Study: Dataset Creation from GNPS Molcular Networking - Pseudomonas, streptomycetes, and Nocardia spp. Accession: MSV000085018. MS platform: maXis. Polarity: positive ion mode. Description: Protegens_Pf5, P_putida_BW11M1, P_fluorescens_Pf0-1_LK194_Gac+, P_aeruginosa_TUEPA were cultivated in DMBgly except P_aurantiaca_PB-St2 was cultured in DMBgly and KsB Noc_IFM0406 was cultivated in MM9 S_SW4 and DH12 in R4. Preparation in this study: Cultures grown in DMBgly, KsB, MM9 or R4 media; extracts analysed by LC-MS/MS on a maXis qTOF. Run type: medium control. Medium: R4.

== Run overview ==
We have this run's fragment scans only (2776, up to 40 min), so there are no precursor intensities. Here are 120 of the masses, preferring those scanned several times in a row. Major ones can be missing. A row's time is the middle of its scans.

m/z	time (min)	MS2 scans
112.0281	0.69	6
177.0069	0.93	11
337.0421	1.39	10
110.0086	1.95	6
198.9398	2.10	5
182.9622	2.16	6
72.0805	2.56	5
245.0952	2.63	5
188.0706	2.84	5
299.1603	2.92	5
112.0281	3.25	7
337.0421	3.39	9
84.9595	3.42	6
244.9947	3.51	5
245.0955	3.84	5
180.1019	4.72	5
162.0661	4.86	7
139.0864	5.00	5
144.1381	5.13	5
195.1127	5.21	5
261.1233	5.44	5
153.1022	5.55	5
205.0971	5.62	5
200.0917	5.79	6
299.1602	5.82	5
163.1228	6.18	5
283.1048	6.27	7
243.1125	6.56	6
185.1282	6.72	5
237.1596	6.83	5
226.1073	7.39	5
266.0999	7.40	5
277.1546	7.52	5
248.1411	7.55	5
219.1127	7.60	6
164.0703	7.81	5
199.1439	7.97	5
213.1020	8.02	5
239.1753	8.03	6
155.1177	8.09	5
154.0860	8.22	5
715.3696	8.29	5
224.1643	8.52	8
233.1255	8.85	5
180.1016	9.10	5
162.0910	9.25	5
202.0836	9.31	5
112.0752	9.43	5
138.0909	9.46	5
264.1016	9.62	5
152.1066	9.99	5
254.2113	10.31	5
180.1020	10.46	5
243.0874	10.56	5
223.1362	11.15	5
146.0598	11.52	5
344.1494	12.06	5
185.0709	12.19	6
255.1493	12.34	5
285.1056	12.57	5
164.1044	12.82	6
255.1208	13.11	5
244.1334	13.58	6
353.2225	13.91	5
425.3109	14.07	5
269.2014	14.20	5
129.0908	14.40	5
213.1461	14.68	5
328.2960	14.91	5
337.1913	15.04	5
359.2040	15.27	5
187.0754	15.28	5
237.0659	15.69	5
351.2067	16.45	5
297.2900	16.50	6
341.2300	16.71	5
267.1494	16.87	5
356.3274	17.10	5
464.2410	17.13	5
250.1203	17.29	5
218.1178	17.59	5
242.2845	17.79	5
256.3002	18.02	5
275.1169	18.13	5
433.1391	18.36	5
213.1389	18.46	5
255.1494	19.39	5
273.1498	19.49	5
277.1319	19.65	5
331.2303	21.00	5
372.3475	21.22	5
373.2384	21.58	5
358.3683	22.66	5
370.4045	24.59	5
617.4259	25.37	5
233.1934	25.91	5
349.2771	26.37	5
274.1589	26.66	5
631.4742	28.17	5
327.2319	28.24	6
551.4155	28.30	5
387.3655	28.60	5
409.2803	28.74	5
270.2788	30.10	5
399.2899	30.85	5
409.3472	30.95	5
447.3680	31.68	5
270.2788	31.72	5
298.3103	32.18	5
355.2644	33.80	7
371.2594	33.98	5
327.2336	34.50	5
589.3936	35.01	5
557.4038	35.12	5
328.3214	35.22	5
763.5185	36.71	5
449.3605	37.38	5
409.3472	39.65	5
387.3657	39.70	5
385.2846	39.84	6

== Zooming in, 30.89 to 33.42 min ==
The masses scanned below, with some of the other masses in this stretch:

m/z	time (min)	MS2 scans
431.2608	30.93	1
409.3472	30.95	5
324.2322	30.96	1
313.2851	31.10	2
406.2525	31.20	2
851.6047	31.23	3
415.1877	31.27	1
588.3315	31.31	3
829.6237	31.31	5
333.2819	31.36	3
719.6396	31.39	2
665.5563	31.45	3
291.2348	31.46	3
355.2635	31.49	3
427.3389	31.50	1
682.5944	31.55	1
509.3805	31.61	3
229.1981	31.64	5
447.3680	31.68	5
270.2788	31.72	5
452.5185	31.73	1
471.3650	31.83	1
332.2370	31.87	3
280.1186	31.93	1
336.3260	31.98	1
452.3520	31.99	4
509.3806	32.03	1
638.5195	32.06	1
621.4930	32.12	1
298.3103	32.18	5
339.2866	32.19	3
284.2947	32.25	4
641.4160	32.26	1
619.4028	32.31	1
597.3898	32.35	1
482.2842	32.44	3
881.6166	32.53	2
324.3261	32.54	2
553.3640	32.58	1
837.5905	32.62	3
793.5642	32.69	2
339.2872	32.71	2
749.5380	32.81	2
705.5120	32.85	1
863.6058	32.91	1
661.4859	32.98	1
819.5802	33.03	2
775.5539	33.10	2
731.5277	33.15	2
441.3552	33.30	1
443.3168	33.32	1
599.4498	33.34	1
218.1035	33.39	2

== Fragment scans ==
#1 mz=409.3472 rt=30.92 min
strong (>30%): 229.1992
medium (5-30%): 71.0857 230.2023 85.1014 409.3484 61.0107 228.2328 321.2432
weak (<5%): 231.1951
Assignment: Best ion formula, uncertain: C24H50NaOS+. This ion alone may not settle the call. Estimated probability 0.72.
Peak assignments: 61.0107 C2H5S+ | 71.0857 C5H11+ | 85.1014 C6H13+ | 229.1992 C14H29S+ | 409.3484 C24H50NaOS+ precursor

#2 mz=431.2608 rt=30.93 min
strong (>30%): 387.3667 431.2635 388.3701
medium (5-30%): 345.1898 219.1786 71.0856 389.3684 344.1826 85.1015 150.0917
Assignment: Fragments with one fitting formula: 85.1015 C6H13+, 71.0856 C5H11+.

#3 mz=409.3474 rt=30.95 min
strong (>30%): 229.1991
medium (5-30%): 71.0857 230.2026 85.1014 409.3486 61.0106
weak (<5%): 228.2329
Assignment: Likely formula C24H50OS ([M+Na]+, ion C24H50NaOS+). This ion alone may not settle the call. Estimated probability 0.70.
Peak assignments: 61.0106 C2H5S+ | 71.0857 C5H11+ | 85.1014 C6H13+ | 229.1991 C14H29S+ | 409.3486 C24H50NaOS+ precursor

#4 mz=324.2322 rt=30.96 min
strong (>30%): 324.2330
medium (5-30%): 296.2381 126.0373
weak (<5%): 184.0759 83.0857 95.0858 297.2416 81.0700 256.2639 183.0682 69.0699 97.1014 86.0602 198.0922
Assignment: The ion is C22H30NO+. A better scan would help confirm this. Estimated probability 0.96.
Peak assignments: 69.0699 C5H9+ | 81.0700 C6H9+ | 83.0857 C6H11+ | 86.0602 C4H8NO+ | 95.0858 C7H11+ | 97.1014 C7H13+ | 183.0682 C12H9NO+• | 184.0759 C12H10NO+ | 198.0922 C13H12NO+ | 296.2381 C21H30N+ (CO lost) | 324.2330 C22H30NO+ precursor

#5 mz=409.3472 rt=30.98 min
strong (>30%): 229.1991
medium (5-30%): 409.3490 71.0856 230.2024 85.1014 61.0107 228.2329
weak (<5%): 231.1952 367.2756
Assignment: Likely formula C24H50OS ([M+Na]+, ion C24H50NaOS+). This ion alone may not settle the call. Estimated probability 0.76.
Peak assignments: 61.0107 C2H5S+ | 71.0856 C5H11+ | 85.1014 C6H13+ | 229.1991 C14H29S+ | 409.3490 C24H50NaOS+ precursor

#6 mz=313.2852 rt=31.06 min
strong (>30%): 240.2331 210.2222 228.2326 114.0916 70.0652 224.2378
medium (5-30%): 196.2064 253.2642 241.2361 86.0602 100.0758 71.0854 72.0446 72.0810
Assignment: Ranked ion formulas (unconfirmed): C18H37N2O2+ 0.29. Neutral losses: C2H4O2 to 253.2642. Fragments with one fitting formula: 86.0602 C4H8NO+, 72.0810 C4H10N+, 72.0446 C3H6NO+, 71.0854 C5H11+, 70.0652 C4H8N+.

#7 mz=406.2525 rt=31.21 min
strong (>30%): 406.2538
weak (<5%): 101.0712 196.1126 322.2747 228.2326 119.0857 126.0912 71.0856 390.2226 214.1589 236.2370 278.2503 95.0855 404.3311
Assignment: Best ion formula, uncertain: C30H32N+.

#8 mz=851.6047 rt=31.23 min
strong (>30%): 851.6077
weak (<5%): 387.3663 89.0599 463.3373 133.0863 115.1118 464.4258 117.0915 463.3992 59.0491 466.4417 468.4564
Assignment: Likely formula C43H88O14 ([M+Na]+, ion C43H88NaO14+). Estimated probability 0.85. Class: Organooxygen compounds. This ion alone may not settle the call.
Peak assignments: 59.0491 C3H7O+ | 89.0599 C4H9O2+ | 115.1118 C7H15O+ | 117.0915 C6H13O2+ | 133.0863 C6H13O3+ | 463.3992 C26H55O6+ | 851.6077 C43H88NaO14+ precursor

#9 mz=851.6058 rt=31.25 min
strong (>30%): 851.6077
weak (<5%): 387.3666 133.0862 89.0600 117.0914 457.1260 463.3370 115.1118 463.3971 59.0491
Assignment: Likely formula C43H88O14 ([M+Na]+, ion C43H88NaO14+). Estimated probability 0.87. Class: Organooxygen compounds. This ion alone may not settle the call.
Peak assignments: 59.0491 C3H7O+ | 89.0600 C4H9O2+ | 115.1118 C7H15O+ | 117.0914 C6H13O2+ | 133.0862 C6H13O3+ | 463.3971 C33H51O+ | 851.6077 C43H88NaO14+ precursor

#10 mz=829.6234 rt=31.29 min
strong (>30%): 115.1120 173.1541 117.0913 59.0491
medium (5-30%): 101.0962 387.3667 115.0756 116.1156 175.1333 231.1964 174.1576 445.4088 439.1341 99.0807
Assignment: Elutes with scan 8, and the two masses fit one molecule, C43H88O14, as [M+Na]+ there and [M+H]+ here. The ion is then C43H89O14+.
Peak assignments: 59.0491 C3H7O+ | 99.0807 C6H11O+ | 101.0962 C6H13O+ | 115.0756 C6H11O2+ | 115.1120 C7H15O+ | 117.0913 C6H13O2+ | 173.1541 C10H21O2+ | 175.1333 C9H19O3+ | 231.1964 C13H27O3+
Ranked candidates for C43H88O14 [M+H]+: CCCCOC(C)COC(C)COC(C)COC(C)COC(C)COC(C)COC(C)COC(C)COC(C)COC(C)COC(C)COC(C)COC(C)CO, p=0.13 | CCCCOCC(C)OCC(C)OCC(C)OCC(C)OCC(C)OCC(C)OCC(C)OCC(C)OCC(C)OCC(C)OCC(C)OCC(C)OCC(C)O (in silico), p=0.03 | none of these, p=0.84

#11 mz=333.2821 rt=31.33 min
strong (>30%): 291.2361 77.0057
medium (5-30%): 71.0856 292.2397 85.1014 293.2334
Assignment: Neutral losses: C3H6 to 291.2361. Fragments with one fitting formula: 85.1014 C6H13+, 71.0856 C5H11+.

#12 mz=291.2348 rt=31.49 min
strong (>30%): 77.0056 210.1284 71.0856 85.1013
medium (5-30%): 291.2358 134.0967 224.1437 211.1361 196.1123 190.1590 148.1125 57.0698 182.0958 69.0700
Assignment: Likely formula C16H34O2S ([M+H]+, ion C16H35O2S+). Estimated probability 0.91.
Peak assignments: 57.0698 C4H9+ | 69.0700 C5H9+ | 71.0856 C5H11+ | 77.0056 C2H5OS+ | 85.1013 C6H13+ | 291.2358 C16H35O2S+ precursor

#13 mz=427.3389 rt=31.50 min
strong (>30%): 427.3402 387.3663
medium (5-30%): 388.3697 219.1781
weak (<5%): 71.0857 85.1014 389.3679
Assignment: Fragments with one fitting formula: 85.1014 C6H13+, 71.0857 C5H11+.

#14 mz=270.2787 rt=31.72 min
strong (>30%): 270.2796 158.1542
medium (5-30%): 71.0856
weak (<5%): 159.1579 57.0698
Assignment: Likely formula C17H35NO ([M+H]+, ion C17H36NO+). Estimated probability 0.94.
Peak assignments: 57.0698 C4H9+ | 71.0856 C5H11+ | 158.1542 C9H20NO+ | 270.2796 C17H36NO+ precursor
Ranked candidates for C17H35NO [M+H]+: N,N-bis(2-ethylhexyl)formamide, CCCCC(CC)CN(C=O)CC(CC)CCCC, p=0.14 | N,N-dioctylformamide, CCCCCCCCN(C=O)CCCCCCCC, p=0.06 | N-octylnonanamide, CCCCCCCCNC(=O)CCCCCCCC, p=0.04 | none of these, p=0.76

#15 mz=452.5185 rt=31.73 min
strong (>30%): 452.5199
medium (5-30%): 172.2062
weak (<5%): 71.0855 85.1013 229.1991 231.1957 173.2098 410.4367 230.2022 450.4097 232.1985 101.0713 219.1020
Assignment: The ion is C31H66N+. Estimated probability 0.95.
Peak assignments: 71.0855 C5H11+ | 85.1013 C6H13+ | 172.2062 C11H26N+ | 452.5199 C31H66N+ precursor

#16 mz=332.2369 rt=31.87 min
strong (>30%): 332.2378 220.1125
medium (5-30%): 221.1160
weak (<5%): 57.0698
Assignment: Likely formula C24H29N ([M+H]+, ion C24H30N+). Estimated probability 0.97.
Peak assignments: 57.0698 C4H9+ | 220.1125 C16H14N+ | 332.2378 C24H30N+ precursor
Ranked candidates for C24H29N [M+H]+: N-[4-(2,4,4-trimethylpentan-2-yl)phenyl]naphthalen-1-amine, CC(C)(C)CC(C)(C)c1ccc(Nc2cccc3ccccc23)cc1, p=0.18 | none of these, p=0.82

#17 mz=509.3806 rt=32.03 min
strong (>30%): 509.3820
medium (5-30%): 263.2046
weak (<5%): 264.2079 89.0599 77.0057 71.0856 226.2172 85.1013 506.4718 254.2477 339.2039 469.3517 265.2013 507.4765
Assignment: Fragments with one fitting formula: 89.0599 C4H9O2+, 85.1013 C6H13+, 71.0856 C5H11+.

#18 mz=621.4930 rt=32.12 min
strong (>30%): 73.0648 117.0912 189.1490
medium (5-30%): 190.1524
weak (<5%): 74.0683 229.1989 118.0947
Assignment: Best ion formula, uncertain: C34H69O9+. Estimated probability 0.57.
Peak assignments: 73.0648 C4H9O+ | 117.0912 C6H13O2+ | 189.1490 C10H21O3+
Ranked candidates for C34H68O9 [M+H]+: CCCCCCCCC=CCCCCCCCCOCCOCCOCCOCCOCCOCCOCCOCCO, p=0.17 | CCCCCCCCCCCCCCCCCC(=O)OCCOCCOCCOCCOCCOCCOCCOCC, p=0.04 | none of these, p=0.79

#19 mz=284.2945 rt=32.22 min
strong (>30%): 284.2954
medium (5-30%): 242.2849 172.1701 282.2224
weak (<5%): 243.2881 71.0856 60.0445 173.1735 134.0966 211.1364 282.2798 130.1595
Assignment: Likely formula C18H37NO ([M+H]+, ion C18H38NO+). Estimated probability 0.99. Class: Carboxylic acids and derivatives.
Peak assignments: 60.0445 C2H6NO+ | 71.0856 C5H11+ | 130.1595 C8H20N+ | 172.1701 C10H22NO+ | 242.2849 C16H36N+ (C2H2O lost) | 284.2954 C18H38NO+ precursor
Ranked candidates for C18H37NO [M+H]+: N,N-dioctylacetamide, CCCCCCCCN(CCCCCCCC)C(C)=O, p=0.12 | none of these, p=0.88

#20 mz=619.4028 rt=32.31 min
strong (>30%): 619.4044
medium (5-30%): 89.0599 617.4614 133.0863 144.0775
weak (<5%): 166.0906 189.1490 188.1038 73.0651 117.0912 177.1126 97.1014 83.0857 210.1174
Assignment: Best ion formula, uncertain: C30H60NaO11+. Estimated probability 0.61.
Peak assignments: 73.0651 C4H9O+ | 83.0857 C6H11+ | 89.0599 C4H9O2+ | 97.1014 C7H13+ | 117.0912 C6H13O2+ | 133.0863 C6H13O3+ | 177.1126 C8H17O4+ | 189.1490 C10H21O3+ | 619.4044 C30H60NaO11+ precursor

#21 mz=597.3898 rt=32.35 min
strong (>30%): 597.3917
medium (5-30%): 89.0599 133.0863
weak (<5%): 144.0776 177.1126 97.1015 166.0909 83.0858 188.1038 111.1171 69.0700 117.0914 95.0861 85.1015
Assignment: Fragments with one fitting formula: 111.1171 C8H15+, 97.1015 C7H13+, 95.0861 C7H11+, 89.0599 C4H9O2+, 85.1015 C6H13+, 83.0858 C6H11+, 69.0700 C5H9+.

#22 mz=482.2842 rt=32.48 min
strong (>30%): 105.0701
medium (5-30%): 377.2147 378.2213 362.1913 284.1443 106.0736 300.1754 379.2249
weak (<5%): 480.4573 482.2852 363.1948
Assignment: [M+H]+ of C36H35N; a weak lead is N,4-bis(1-phenylethyl)-N-[4-(1-phenylethyl)phenyl]aniline, CC(c1ccccc1)c1ccc(N(c2ccc(C(C)c3ccccc3)cc2)C(C)c2ccccc2)cc1 or something close to it. Estimated probability 0.51.
Peak assignments: 105.0701 C8H9+ | 284.1443 C21H18N+ | 300.1754 C22H22N+ | 362.1913 C27H24N+ | 377.2147 C28H27N+• | 378.2213 C28H28N+ | 482.2852 C36H36N+ precursor
Ranked candidates for C36H35N [M+H]+: N,4-bis(1-phenylethyl)-N-[4-(1-phenylethyl)phenyl]aniline, CC(c1ccccc1)c1ccc(N(c2ccc(C(C)c3ccccc3)cc2)C(C)c2ccccc2)cc1, p=0.34 | none of these, p=0.66

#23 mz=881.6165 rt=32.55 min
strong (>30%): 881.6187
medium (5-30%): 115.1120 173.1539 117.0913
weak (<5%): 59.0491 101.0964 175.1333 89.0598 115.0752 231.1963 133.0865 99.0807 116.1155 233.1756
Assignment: [M+Na]+ of C44H90O15; a weak lead is CCCCCCCCCCCCCCCCOCCOCCOCCOCCOCCOCCOCCOCCOCCOCCOCCOCCOCCOCCO or something close to it. Estimated probability 0.50. Class: Organooxygen compounds. This ion alone may not settle the call.
Peak assignments: 59.0491 C3H7O+ | 89.0598 C4H9O2+ | 99.0807 C6H11O+ | 101.0964 C6H13O+ | 115.0752 C6H11O2+ | 115.1120 C7H15O+ | 117.0913 C6H13O2+ | 133.0865 C6H13O3+ | 173.1539 C10H21O2+ | 175.1333 C9H19O3+ | 231.1963 C13H27O3+ | 233.1756 C12H25O4+ | 881.6187 C44H90NaO15+ precursor

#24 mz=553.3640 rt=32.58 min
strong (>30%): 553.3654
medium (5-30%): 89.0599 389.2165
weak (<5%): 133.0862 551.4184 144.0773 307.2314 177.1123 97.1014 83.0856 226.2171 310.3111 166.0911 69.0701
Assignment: Fragments with one fitting formula: 97.1014 C7H13+, 89.0599 C4H9O2+, 83.0856 C6H11+, 69.0701 C5H9+.

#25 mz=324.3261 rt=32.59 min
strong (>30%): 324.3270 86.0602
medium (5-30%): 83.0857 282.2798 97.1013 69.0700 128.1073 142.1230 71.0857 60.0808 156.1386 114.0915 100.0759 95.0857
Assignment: A weak lead: FA 16:1 amide of isoamylamine, C21H41NO, [M+H]+. Estimated probability 0.72.
Peak assignments: 60.0808 C3H10N+ | 69.0700 C5H9+ | 71.0857 C5H11+ | 83.0857 C6H11+ | 86.0602 C4H8NO+ | 95.0857 C7H11+ | 97.1013 C7H13+ | 100.0759 C5H10NO+ | 114.0915 C6H12NO+ | 128.1073 C7H14NO+ | 142.1230 C8H16NO+ | 156.1386 C9H18NO+ | 282.2798 C18H36NO+ (C3H6 lost) | 324.3270 C21H42NO+ precursor

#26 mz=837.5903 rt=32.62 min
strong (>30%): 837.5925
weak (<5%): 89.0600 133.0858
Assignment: Likely formula C42H86O14 ([M+Na]+, ion C42H86NaO14+). This ion alone may not settle the call. Estimated probability 0.75.
Peak assignments: 89.0600 C4H9O2+ | 133.0858 C6H13O3+ | 837.5925 C42H86NaO14+ precursor

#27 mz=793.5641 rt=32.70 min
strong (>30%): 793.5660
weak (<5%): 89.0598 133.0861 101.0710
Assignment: [M+Na]+ of C40H82O13; a weak lead is CCCCCCCCCCCCCCCCOCCOCCOCCOCCOCCOCCOCCOCCOCCOCCOCCOCCO or something close to it. Estimated probability 0.51. Class: Organooxygen compounds. This ion alone may not settle the call.
Peak assignments: 89.0598 C4H9O2+ | 133.0861 C6H13O3+ | 793.5660 C40H82NaO13+ precursor

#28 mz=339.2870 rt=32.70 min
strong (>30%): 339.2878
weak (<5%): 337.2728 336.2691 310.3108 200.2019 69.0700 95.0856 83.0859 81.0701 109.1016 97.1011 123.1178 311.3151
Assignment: Best ion formula, uncertain: C19H40NaO3+. This ion alone may not settle the call.

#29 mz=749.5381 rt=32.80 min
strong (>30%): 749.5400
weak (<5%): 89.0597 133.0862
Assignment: [M+Na]+ of C38H78O12; a weak lead is CCCCCCCCCCCCCCCCOCCOCCOCCOCCOCCOCCOCCOCCOCCOCCOCCO or something close to it. Estimated probability 0.52. Class: Organooxygen compounds. This ion alone may not settle the call.
Peak assignments: 89.0597 C4H9O2+ | 133.0862 C6H13O3+ | 749.5400 C38H78NaO12+ precursor

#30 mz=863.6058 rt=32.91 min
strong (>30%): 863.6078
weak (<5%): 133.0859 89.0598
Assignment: Likely formula C44H88O14 ([M+Na]+, ion C44H88NaO14+). This ion alone may not settle the call. Estimated probability 0.81.
Peak assignments: 89.0598 C4H9O2+ | 133.0859 C6H13O3+ | 863.6078 C44H88NaO14+ precursor

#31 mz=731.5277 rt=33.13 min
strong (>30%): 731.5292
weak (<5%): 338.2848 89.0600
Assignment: Best ion formula, uncertain: C38H76NaO11+. This ion alone may not settle the call.

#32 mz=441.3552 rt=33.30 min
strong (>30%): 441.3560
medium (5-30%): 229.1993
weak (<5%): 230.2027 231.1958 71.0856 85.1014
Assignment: Fragments with one fitting formula: 85.1014 C6H13+, 71.0856 C5H11+.

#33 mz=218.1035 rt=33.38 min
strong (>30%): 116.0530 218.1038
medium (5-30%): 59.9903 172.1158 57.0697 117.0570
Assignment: Likely formula C10H19NS2 ([M+H]+, ion C10H20NS2+). Estimated probability 0.76.
Peak assignments: 57.0697 C4H9+ | 59.9903 CH2NS+ | 116.0530 C5H10NS+ | 172.1158 C9H18NS+ (CH2S lost) | 218.1038 C10H20NS2+ precursor

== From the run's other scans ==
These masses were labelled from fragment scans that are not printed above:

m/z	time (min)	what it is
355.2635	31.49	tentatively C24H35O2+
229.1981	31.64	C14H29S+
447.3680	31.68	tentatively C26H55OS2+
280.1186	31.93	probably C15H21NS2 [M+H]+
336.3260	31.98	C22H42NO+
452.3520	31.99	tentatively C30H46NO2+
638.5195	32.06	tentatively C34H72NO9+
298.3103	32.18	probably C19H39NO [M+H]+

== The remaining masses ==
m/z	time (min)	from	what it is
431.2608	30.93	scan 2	not assigned
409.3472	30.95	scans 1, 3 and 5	probably C24H50OS [M+Na]+
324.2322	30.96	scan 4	probably C22H30NO+
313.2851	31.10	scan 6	not assigned
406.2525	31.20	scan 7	tentatively C30H32N+
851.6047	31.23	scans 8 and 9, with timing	probably [M+Na]+ of the molecule that gives 829.6237 (C43H88O14)
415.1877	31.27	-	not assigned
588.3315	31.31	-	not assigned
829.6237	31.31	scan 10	probably C43H88O14 [M+H]+
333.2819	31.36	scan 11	not assigned
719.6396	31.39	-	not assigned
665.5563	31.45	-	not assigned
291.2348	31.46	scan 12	probably C16H34O2S [M+H]+
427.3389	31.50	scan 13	not assigned
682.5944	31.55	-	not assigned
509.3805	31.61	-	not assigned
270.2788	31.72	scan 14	probably C17H35NO [M+H]+
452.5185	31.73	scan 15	C31H66N+
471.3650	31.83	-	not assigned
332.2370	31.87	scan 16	probably C24H29N [M+H]+
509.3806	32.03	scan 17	not assigned
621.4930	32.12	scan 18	tentatively C34H69O9+
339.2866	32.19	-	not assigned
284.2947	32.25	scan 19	probably C18H37NO [M+H]+
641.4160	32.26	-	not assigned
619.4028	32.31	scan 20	tentatively C30H60NaO11+
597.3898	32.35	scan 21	not assigned
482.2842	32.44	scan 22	tentatively N,4-bis(1-phenylethyl)-N-[4-(1-phenylethyl)phenyl]aniline or an isomer, C36H35N [M+H]+, usually a lab contaminant
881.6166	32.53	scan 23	tentatively CCCCCCCCCCCCCCCCOCCOCCOCCOCCOCCOCCOCCOCCOCCOCCOCCOCCOCCOCCO or an isomer, C44H90O15 [M+Na]+, usually a lab contaminant
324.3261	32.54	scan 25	tentatively FA 16:1 amide of isoamylamine, C21H41NO [M+H]+
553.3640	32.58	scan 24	not assigned
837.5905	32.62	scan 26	probably C42H86O14 [M+Na]+
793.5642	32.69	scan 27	tentatively CCCCCCCCCCCCCCCCOCCOCCOCCOCCOCCOCCOCCOCCOCCOCCOCCOCCO or an isomer, C40H82O13 [M+Na]+, usually a lab contaminant
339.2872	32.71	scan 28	tentatively C19H40NaO3+
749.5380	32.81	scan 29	tentatively CCCCCCCCCCCCCCCCOCCOCCOCCOCCOCCOCCOCCOCCOCCOCCOCCO or an isomer, C38H78O12 [M+Na]+, usually a lab contaminant
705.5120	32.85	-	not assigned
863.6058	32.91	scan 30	probably C44H88O14 [M+Na]+
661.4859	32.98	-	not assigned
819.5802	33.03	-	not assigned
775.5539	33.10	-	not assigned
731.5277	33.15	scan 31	tentatively C38H76NaO11+
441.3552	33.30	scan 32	not assigned
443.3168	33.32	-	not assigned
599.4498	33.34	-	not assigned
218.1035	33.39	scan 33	probably C10H19NS2 [M+H]+

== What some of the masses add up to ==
- At 31.31 min, 2 masses probably come from one molecule, C43H88O14: 829.6237 [M+H]+ and 851.6047 [M+Na]+.